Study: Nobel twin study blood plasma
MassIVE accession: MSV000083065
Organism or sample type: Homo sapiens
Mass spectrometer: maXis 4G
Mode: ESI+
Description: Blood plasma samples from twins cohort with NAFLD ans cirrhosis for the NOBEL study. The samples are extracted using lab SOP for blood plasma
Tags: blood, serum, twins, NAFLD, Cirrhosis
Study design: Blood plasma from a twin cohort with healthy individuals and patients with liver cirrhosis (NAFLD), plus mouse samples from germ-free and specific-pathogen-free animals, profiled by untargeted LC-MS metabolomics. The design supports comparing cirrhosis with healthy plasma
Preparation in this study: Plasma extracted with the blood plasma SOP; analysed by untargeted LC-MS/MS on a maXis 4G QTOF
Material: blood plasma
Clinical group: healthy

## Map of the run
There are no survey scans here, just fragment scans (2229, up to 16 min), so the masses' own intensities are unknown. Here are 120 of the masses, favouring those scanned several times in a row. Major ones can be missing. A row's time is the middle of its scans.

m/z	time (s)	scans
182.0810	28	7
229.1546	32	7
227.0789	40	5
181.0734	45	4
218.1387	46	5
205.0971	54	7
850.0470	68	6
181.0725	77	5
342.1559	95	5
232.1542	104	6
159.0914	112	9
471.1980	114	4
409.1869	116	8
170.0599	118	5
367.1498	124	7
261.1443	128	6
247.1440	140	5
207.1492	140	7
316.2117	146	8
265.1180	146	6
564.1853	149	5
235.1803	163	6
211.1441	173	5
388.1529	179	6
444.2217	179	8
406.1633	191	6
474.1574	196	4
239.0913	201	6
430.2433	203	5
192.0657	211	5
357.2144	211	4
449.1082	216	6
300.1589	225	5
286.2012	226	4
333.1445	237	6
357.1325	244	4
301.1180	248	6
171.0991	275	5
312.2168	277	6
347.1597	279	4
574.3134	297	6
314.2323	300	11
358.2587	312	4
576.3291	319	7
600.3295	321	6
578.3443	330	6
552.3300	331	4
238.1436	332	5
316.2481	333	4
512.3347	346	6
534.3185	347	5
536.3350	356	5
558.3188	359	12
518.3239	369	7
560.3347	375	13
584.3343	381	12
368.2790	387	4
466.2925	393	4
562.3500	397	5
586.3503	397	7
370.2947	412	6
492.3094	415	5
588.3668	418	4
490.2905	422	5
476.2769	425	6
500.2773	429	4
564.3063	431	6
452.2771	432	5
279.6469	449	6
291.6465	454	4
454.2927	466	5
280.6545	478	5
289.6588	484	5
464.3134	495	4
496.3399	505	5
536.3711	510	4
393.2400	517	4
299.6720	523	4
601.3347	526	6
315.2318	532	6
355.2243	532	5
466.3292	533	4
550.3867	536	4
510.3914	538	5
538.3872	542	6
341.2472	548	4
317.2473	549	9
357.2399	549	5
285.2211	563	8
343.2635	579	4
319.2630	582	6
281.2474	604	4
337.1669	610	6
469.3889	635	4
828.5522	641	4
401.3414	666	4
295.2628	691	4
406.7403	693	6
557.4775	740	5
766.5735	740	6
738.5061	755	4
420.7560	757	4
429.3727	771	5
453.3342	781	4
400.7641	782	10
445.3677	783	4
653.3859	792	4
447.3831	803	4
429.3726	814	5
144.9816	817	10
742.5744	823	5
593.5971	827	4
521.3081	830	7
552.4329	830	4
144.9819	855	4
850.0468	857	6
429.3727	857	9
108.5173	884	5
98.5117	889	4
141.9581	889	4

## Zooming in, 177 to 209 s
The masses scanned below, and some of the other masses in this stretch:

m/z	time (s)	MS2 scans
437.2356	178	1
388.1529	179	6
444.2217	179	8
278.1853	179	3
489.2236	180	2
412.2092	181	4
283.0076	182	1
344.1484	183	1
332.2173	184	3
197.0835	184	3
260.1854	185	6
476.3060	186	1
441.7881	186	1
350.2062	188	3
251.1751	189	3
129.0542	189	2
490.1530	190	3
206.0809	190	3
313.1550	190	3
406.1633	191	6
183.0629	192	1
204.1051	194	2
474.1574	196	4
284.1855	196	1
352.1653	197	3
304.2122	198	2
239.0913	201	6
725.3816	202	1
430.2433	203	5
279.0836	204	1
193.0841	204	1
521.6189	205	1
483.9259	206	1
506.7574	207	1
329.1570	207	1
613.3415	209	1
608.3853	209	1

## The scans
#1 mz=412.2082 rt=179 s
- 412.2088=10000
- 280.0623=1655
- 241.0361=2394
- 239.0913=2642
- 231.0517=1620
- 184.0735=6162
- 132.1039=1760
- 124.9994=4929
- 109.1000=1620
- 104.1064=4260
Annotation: Ion formula probably C17H35NO8P+. This scan alone may not settle the call.

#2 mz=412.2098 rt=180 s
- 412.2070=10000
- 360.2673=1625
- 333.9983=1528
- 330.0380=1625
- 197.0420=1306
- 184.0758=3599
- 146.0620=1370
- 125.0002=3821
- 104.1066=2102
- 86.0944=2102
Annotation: Ion formula probably C17H35NO8P+. This scan alone may not settle the call.

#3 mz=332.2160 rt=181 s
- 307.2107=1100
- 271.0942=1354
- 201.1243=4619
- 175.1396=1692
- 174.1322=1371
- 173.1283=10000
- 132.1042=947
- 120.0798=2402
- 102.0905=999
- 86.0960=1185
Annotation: Small ions: 173.1283 C8H17N2O2+, 86.0960 C5H12N+.

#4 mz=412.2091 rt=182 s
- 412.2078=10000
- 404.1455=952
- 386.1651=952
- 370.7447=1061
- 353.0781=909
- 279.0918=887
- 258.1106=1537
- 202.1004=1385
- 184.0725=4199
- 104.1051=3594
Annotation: Likely formula C17H34NO8P ([M+H]+, ion C17H35NO8P+).

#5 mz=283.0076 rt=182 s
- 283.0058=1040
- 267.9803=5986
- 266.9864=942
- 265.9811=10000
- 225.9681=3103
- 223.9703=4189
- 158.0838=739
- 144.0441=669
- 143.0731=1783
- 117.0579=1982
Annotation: Likely formula C11H11BrN2O2 ([M+H]+, ion C11H12BrN2O2+).
Fragment ions:
  283.0058 C11H12BrN2O2+ (precursor)
  265.9811 C11H9BrNO2+
  223.9703 C9H7BrNO+
  144.0441 C9H6NO+
  143.0731 C10H9N+•
  117.0579 C8H7N+•
Possible structures for C11H11BrN2O2 [M+H]+ (probability):
  2-amino-3-(6-bromo-1H-indol-3-yl)propanoic acid, NC(Cc1c[nH]c2cc(Br)ccc12)C(=O)O 0.28
  5-Bromo-tryptophan, NC(Cc1c[nH]c2ccc(Br)cc12)C(=O)O 0.23
  something else 0.49

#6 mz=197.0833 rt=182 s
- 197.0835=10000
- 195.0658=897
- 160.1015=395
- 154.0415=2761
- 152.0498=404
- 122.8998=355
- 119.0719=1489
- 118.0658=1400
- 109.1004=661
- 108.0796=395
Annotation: Ion formula C10H14ClN2+; adduct and structure open. This scan alone may not settle the call.

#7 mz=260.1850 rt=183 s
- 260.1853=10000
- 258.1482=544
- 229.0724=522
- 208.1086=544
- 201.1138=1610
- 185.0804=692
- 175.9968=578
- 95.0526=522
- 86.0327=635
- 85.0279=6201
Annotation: Ion formula probably C13H26NO4+.
Fragment ions:
  260.1853 C13H26NO4+ (precursor)
  85.0279 C4H5O2+

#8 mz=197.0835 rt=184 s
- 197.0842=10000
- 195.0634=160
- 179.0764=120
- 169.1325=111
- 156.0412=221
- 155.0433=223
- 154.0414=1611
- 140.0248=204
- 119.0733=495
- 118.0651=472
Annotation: Tentatively 1-(3-Chlorophenyl)piperazine, Clc1cccc(N2CCNCC2)c1 (C10H13ClN2, [M+H]+). This scan alone may not settle the call.
Fragment ions:
  197.0842 C10H14ClN2+ (precursor)
  154.0414 C8H9ClN+
  119.0733 C8H9N+•
  118.0651 C8H8N+
Possible structures for C10H13ClN2 [M+H]+ (probability):
  1-(3-Chlorophenyl)piperazine, Clc1cccc(N2CCNCC2)c1 0.52
  Para-Chlorophenylpiperazine, Clc1ccc(N2CCNCC2)cc1 0.22
  ortho-Chlorophenylpiperazine, Clc1ccccc1N1CCNCC1 0.03
  something else 0.23

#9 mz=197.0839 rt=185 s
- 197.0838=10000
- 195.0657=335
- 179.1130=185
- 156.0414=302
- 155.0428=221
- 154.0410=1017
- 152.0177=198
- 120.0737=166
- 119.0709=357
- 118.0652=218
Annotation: Tentatively 1-(3-Chlorophenyl)piperazine, Clc1cccc(N2CCNCC2)c1 (C10H13ClN2, [M+H]+).

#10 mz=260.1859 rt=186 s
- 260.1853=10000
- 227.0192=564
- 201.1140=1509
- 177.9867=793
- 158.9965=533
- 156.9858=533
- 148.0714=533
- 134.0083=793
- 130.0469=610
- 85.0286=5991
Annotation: Ion formula C13H26NO4+; adduct and structure open. This scan alone may not settle the call.
Fragment ions:
  260.1853 C13H26NO4+ (precursor)
  85.0286 C4H5O2+

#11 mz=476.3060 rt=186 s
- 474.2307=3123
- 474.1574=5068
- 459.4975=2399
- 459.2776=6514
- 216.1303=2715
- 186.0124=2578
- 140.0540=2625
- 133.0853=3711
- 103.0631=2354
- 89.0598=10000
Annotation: Ion formula probably C20H46NO11+. Much of the strong signal is not assigned to this ion.

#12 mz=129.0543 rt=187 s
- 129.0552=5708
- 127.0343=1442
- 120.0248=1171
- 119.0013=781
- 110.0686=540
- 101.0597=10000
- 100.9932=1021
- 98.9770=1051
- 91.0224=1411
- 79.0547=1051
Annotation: Likely formula C6H8O3 ([M+H]+, ion C6H9O3+). This scan alone may not settle the call.
Fragment ions:
  129.0552 C6H9O3+ (precursor)
  101.0597 C5H9O2+
Possible structures for C6H8O3 [M+H]+ (probability):
  3-oxopent-1-enyl formate, CCC(=O)C=COC=O 0.21
  Furaneol, CC1=C(O)C(=O)C(C)O1 0.06
  5-methylperoxypenta-2,4-dienal, COOC=CC=CC=O 0.03
  something else 0.70

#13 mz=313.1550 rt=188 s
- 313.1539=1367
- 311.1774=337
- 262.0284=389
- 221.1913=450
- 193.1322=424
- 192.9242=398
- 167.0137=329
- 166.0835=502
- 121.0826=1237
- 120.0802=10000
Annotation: [M+H]+ of C18H20N2O3; a weak lead is Phe-Phe, NC(Cc1ccccc1)C(=O)NC(Cc1ccccc1)C(=O)O or something close to it.
Fragment ions:
  313.1539 C18H21N2O3+ (precursor)
  193.1322 C11H17N2O+
  120.0802 C8H10N+

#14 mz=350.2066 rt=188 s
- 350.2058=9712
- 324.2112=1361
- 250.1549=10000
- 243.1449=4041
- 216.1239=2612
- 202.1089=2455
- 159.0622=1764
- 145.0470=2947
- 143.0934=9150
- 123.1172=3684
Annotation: Ion formula probably C18H28N3O4+. This scan alone may not settle the call.
Fragment ions:
  350.2058 C18H28N3O4+ (precursor)
  250.1549 C13H20N3O2+
  202.1089 C12H14N2O+•
  123.1172 C9H15+

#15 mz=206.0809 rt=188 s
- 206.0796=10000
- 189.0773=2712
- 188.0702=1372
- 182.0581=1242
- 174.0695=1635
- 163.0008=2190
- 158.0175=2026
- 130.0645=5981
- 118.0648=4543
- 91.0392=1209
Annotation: Tentatively Indolelactic acid, O=C(O)C(O)Cc1c[nH]c2ccccc12 (C11H11NO3, [M+H]+).

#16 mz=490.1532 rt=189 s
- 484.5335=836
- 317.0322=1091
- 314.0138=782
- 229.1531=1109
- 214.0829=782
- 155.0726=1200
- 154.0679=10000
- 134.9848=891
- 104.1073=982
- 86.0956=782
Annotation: [M+H]+ of C24H27NO8S; a weak lead is 4-Hydroxy duloxetine glucuronide, CNCCC(Oc1ccc(OC2OC(C(=O)O)C(O)C(O)C2O)c2ccccc12)c1cccs1 or something close to it.
Fragment ions:
  317.0322 C12H13O8S+
  154.0679 C8H12NS+
  104.1073 C5H14NO+
  86.0956 C5H12N+

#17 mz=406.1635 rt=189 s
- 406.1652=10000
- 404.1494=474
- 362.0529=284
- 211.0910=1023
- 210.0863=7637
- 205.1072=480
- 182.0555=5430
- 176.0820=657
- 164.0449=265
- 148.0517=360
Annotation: Ion formula probably C19H25ClN5O3+.
Fragment ions:
  406.1652 C19H25ClN5O3+ (precursor)
  210.0863 C9H12N3O3+
  205.1072 C10H13N4O+
  182.0555 C7H8N3O3+
  176.0820 C9H10N3O+
  148.0517 C6H11ClNO+

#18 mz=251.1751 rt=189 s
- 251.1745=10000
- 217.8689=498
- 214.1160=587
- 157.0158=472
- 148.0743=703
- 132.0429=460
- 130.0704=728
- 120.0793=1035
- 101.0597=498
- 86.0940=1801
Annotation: Ion formula probably C14H23N2O2+.

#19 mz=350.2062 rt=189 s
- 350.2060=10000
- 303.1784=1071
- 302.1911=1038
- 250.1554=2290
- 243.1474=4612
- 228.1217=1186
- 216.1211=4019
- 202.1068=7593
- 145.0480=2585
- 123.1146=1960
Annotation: Ion formula probably C18H28N3O4+. This scan alone may not settle the call.

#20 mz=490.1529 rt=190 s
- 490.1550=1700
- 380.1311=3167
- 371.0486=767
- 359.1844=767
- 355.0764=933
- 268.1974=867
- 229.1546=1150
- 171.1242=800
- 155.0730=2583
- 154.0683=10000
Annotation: Likely formula C24H27NO8S ([M+H]+, ion C24H28NO8S+).
Fragment ions:
  490.1550 C24H28NO8S+ (precursor)
  380.1311 C22H22NO3S+
  359.1844 C21H27O5+
  154.0683 C8H12NS+
Possible structures for C24H27NO8S [M+H]+ (probability):
  4-Hydroxy duloxetine glucuronide, CNCCC(Oc1ccc(OC2OC(C(=O)O)C(O)C(O)C2O)c2ccccc12)c1cccs1 0.39
  CNCCC(Oc1cccc2c(OC3OC(C(=O)O)C(O)C(O)C3O)cccc12)c1cccs1 0.11
  CNCCC(Oc1cccc2cc(OC3OC(C(=O)O)C(O)C(O)C3O)ccc12)c1cccs1 0.09
  something else 0.41

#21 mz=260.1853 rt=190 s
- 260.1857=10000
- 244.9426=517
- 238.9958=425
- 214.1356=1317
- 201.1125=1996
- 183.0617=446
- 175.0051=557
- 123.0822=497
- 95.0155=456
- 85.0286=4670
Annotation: Ion formula probably C13H26NO4+.
Fragment ions:
  260.1857 C13H26NO4+ (precursor)
  201.1125 C10H17O4+
  85.0286 C4H5O2+

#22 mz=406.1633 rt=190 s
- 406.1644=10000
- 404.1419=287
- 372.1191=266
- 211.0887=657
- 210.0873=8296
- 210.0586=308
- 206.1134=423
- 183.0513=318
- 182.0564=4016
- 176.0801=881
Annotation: Ion formula probably C19H25ClN5O3+. This ion alone may not settle the call.
Fragment ions:
  406.1644 C19H25ClN5O3+ (precursor)
  210.0873 C9H12N3O3+
  182.0564 C7H8N3O3+

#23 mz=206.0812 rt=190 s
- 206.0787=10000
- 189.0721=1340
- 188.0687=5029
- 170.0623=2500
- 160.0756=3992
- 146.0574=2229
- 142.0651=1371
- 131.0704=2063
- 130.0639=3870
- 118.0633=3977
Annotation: Losses from the precursor: CH2O2 to 160.0756, CH2O2 + H2O to 142.0651. Small ions: 142.0651 C10H8N+.

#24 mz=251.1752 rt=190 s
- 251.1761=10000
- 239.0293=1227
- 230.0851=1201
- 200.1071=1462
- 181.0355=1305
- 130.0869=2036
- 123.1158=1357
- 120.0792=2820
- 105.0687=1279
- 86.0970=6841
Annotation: Ion formula C14H23N2O2+; adduct and structure open.

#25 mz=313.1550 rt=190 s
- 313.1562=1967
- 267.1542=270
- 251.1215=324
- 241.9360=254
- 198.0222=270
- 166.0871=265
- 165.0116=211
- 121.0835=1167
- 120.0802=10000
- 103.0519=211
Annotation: [M+H]+ of C18H20N2O3; a weak lead is Phe-Phe, NC(Cc1ccccc1)C(=O)NC(Cc1ccccc1)C(=O)O or something close to it. This scan alone may not settle the call.
Fragment ions:
  120.0802 C8H10N+

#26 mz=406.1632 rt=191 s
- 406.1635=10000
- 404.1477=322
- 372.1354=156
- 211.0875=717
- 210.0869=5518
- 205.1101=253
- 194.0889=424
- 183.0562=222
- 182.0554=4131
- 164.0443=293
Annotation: Ion formula probably C19H25ClN5O3+.
Fragment ions:
  406.1635 C19H25ClN5O3+ (precursor)
  210.0869 C9H12N3O3+
  205.1101 C9H18ClN2O+
  182.0554 C7H8N3O3+
  164.0443 C7H6N3O2+

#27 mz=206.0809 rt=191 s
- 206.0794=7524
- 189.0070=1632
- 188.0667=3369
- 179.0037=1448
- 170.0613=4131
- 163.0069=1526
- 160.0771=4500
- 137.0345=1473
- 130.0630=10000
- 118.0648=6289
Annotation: Ion formula C11H12NO3+; adduct and structure open.

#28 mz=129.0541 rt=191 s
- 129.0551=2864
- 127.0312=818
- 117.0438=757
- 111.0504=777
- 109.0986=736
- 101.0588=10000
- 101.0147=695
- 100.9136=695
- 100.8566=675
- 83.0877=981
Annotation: Ion formula C6H9O3+; adduct and structure open. This scan alone may not settle the call.
Fragment ions:
  129.0551 C6H9O3+ (precursor)
  101.0588 C5H9O2+
Possible structures for C6H10O4 [M+H-H2O]+ (probability):
  Monomethyl glutaric acid, COC(=O)CCCC(=O)O 0.25
  adipic acid, O=C(O)CCCCC(=O)O 0.08
  2-Methylglutaric acid, CC(CCC(=O)O)C(=O)O 0.03
  something else 0.64

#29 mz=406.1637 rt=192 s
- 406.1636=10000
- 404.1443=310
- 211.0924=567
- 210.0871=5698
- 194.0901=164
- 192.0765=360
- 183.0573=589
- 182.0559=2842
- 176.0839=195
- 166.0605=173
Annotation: Ion formula probably C19H25ClN5O3+.
Fragment ions:
  406.1636 C19H25ClN5O3+ (precursor)
  210.0871 C9H12N3O3+
  192.0765 C9H10N3O2+
  182.0559 C7H8N3O3+

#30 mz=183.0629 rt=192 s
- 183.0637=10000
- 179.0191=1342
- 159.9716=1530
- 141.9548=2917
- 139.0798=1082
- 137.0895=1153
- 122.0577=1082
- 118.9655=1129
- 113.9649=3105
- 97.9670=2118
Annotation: Reads as inorganic or metal-containing ion. This scan alone may not settle the call.

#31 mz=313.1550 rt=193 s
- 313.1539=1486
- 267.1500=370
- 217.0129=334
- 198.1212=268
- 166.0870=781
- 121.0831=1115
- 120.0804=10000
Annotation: [M+H]+ of C18H20N2O3; a weak lead is Phe-Phe, NC(Cc1ccccc1)C(=O)NC(Cc1ccccc1)C(=O)O or something close to it. This scan alone may not settle the call.
Fragment ions:
  313.1539 C18H21N2O3+ (precursor)
  120.0804 C8H10N+

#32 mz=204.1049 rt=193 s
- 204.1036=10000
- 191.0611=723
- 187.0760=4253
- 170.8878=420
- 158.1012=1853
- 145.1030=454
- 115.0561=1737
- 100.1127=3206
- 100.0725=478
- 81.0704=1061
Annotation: Ion formula C9H18NO2S+; adduct and structure open. This scan alone may not settle the call.

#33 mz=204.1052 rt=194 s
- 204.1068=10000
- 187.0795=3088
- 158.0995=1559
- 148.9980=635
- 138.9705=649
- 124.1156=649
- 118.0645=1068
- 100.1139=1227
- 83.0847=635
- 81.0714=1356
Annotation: Losses from the precursor: NH3 to 187.0795, CH2O2 to 158.0995.

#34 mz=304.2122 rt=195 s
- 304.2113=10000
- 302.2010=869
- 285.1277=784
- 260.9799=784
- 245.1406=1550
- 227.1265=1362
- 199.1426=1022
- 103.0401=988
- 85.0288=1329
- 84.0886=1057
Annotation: No confident match or formula.

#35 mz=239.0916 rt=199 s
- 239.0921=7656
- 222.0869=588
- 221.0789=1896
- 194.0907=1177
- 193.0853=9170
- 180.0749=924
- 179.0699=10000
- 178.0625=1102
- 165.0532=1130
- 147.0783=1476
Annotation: Likely formula C12H14O5 ([M+H]+, ion C12H15O5+). This scan alone may not settle the call.
Fragment ions:
  239.0921 C12H15O5+ (precursor)
  193.0853 C11H13O3+
  179.0699 C10H11O3+
  178.0625 C10H10O3+•
Possible structures for C12H14O5 [M+H]+ (probability):
  3-carboxy-4-methyl-5-propylene-2-furanpropanoic acid, CC=Cc1oc(CCC(=O)O)c(C(=O)O)c1C 0.32
  3,4-dimethyl-5-carboxyethyl-2-furanacrylic acid, Cc1c(C=CC(=O)O)oc(CCC(=O)O)c1C 0.13
  CC1=CC(=O)C(CC(=O)O)(CC(=O)O)C(C)=C1 0.03
  CC1=CC=C(C)C(CC(=O)O)(CC(=O)O)C1=O 0.03
  something else 0.49

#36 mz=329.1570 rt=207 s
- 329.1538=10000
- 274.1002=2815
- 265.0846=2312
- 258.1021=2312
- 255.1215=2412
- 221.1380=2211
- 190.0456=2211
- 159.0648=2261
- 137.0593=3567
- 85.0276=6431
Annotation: Small ions: 159.0648 C7H11O4+, 137.0593 C8H9O2+.

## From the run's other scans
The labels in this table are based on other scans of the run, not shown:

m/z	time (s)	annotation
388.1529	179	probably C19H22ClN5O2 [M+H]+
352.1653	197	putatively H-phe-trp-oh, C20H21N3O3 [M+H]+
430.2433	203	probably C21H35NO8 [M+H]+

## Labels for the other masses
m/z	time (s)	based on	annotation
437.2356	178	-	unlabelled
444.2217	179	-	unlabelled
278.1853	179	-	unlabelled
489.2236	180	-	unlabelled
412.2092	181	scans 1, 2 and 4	probably C17H34NO8P [M+H]+
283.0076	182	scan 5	probably C11H11BrN2O2 [M+H]+
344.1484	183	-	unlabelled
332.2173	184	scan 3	unlabelled
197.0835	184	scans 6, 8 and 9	tentatively 1-(3-Chlorophenyl)piperazine, C10H13ClN2 [M+H]+
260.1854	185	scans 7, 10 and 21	tentatively C13H26NO4+
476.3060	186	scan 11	tentatively C20H46NO11+ (the spectrum may be mixed)
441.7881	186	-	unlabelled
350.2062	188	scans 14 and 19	tentatively C18H28N3O4+
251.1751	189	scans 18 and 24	tentatively C14H23N2O2+
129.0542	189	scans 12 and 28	probably C6H8O3 [M+H]+
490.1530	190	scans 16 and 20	tentatively 4-Hydroxy duloxetine glucuronide or an isomer, C24H27NO8S [M+H]+
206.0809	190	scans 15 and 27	tentatively Indolelactic acid, C11H11NO3 [M+H]+
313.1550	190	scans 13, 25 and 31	tentatively Phe-Phe or an isomer, C18H20N2O3 [M+H]+
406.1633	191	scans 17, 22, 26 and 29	tentatively C19H25ClN5O3+
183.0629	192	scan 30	probably an inorganic or metal-containing ion
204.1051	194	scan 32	probably C9H18NO2S+
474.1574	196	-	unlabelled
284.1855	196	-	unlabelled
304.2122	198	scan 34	unlabelled
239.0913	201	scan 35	probably C12H14O5 [M+H]+
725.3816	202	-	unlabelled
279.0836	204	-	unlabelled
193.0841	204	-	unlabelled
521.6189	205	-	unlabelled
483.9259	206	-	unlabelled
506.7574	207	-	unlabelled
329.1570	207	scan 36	unlabelled
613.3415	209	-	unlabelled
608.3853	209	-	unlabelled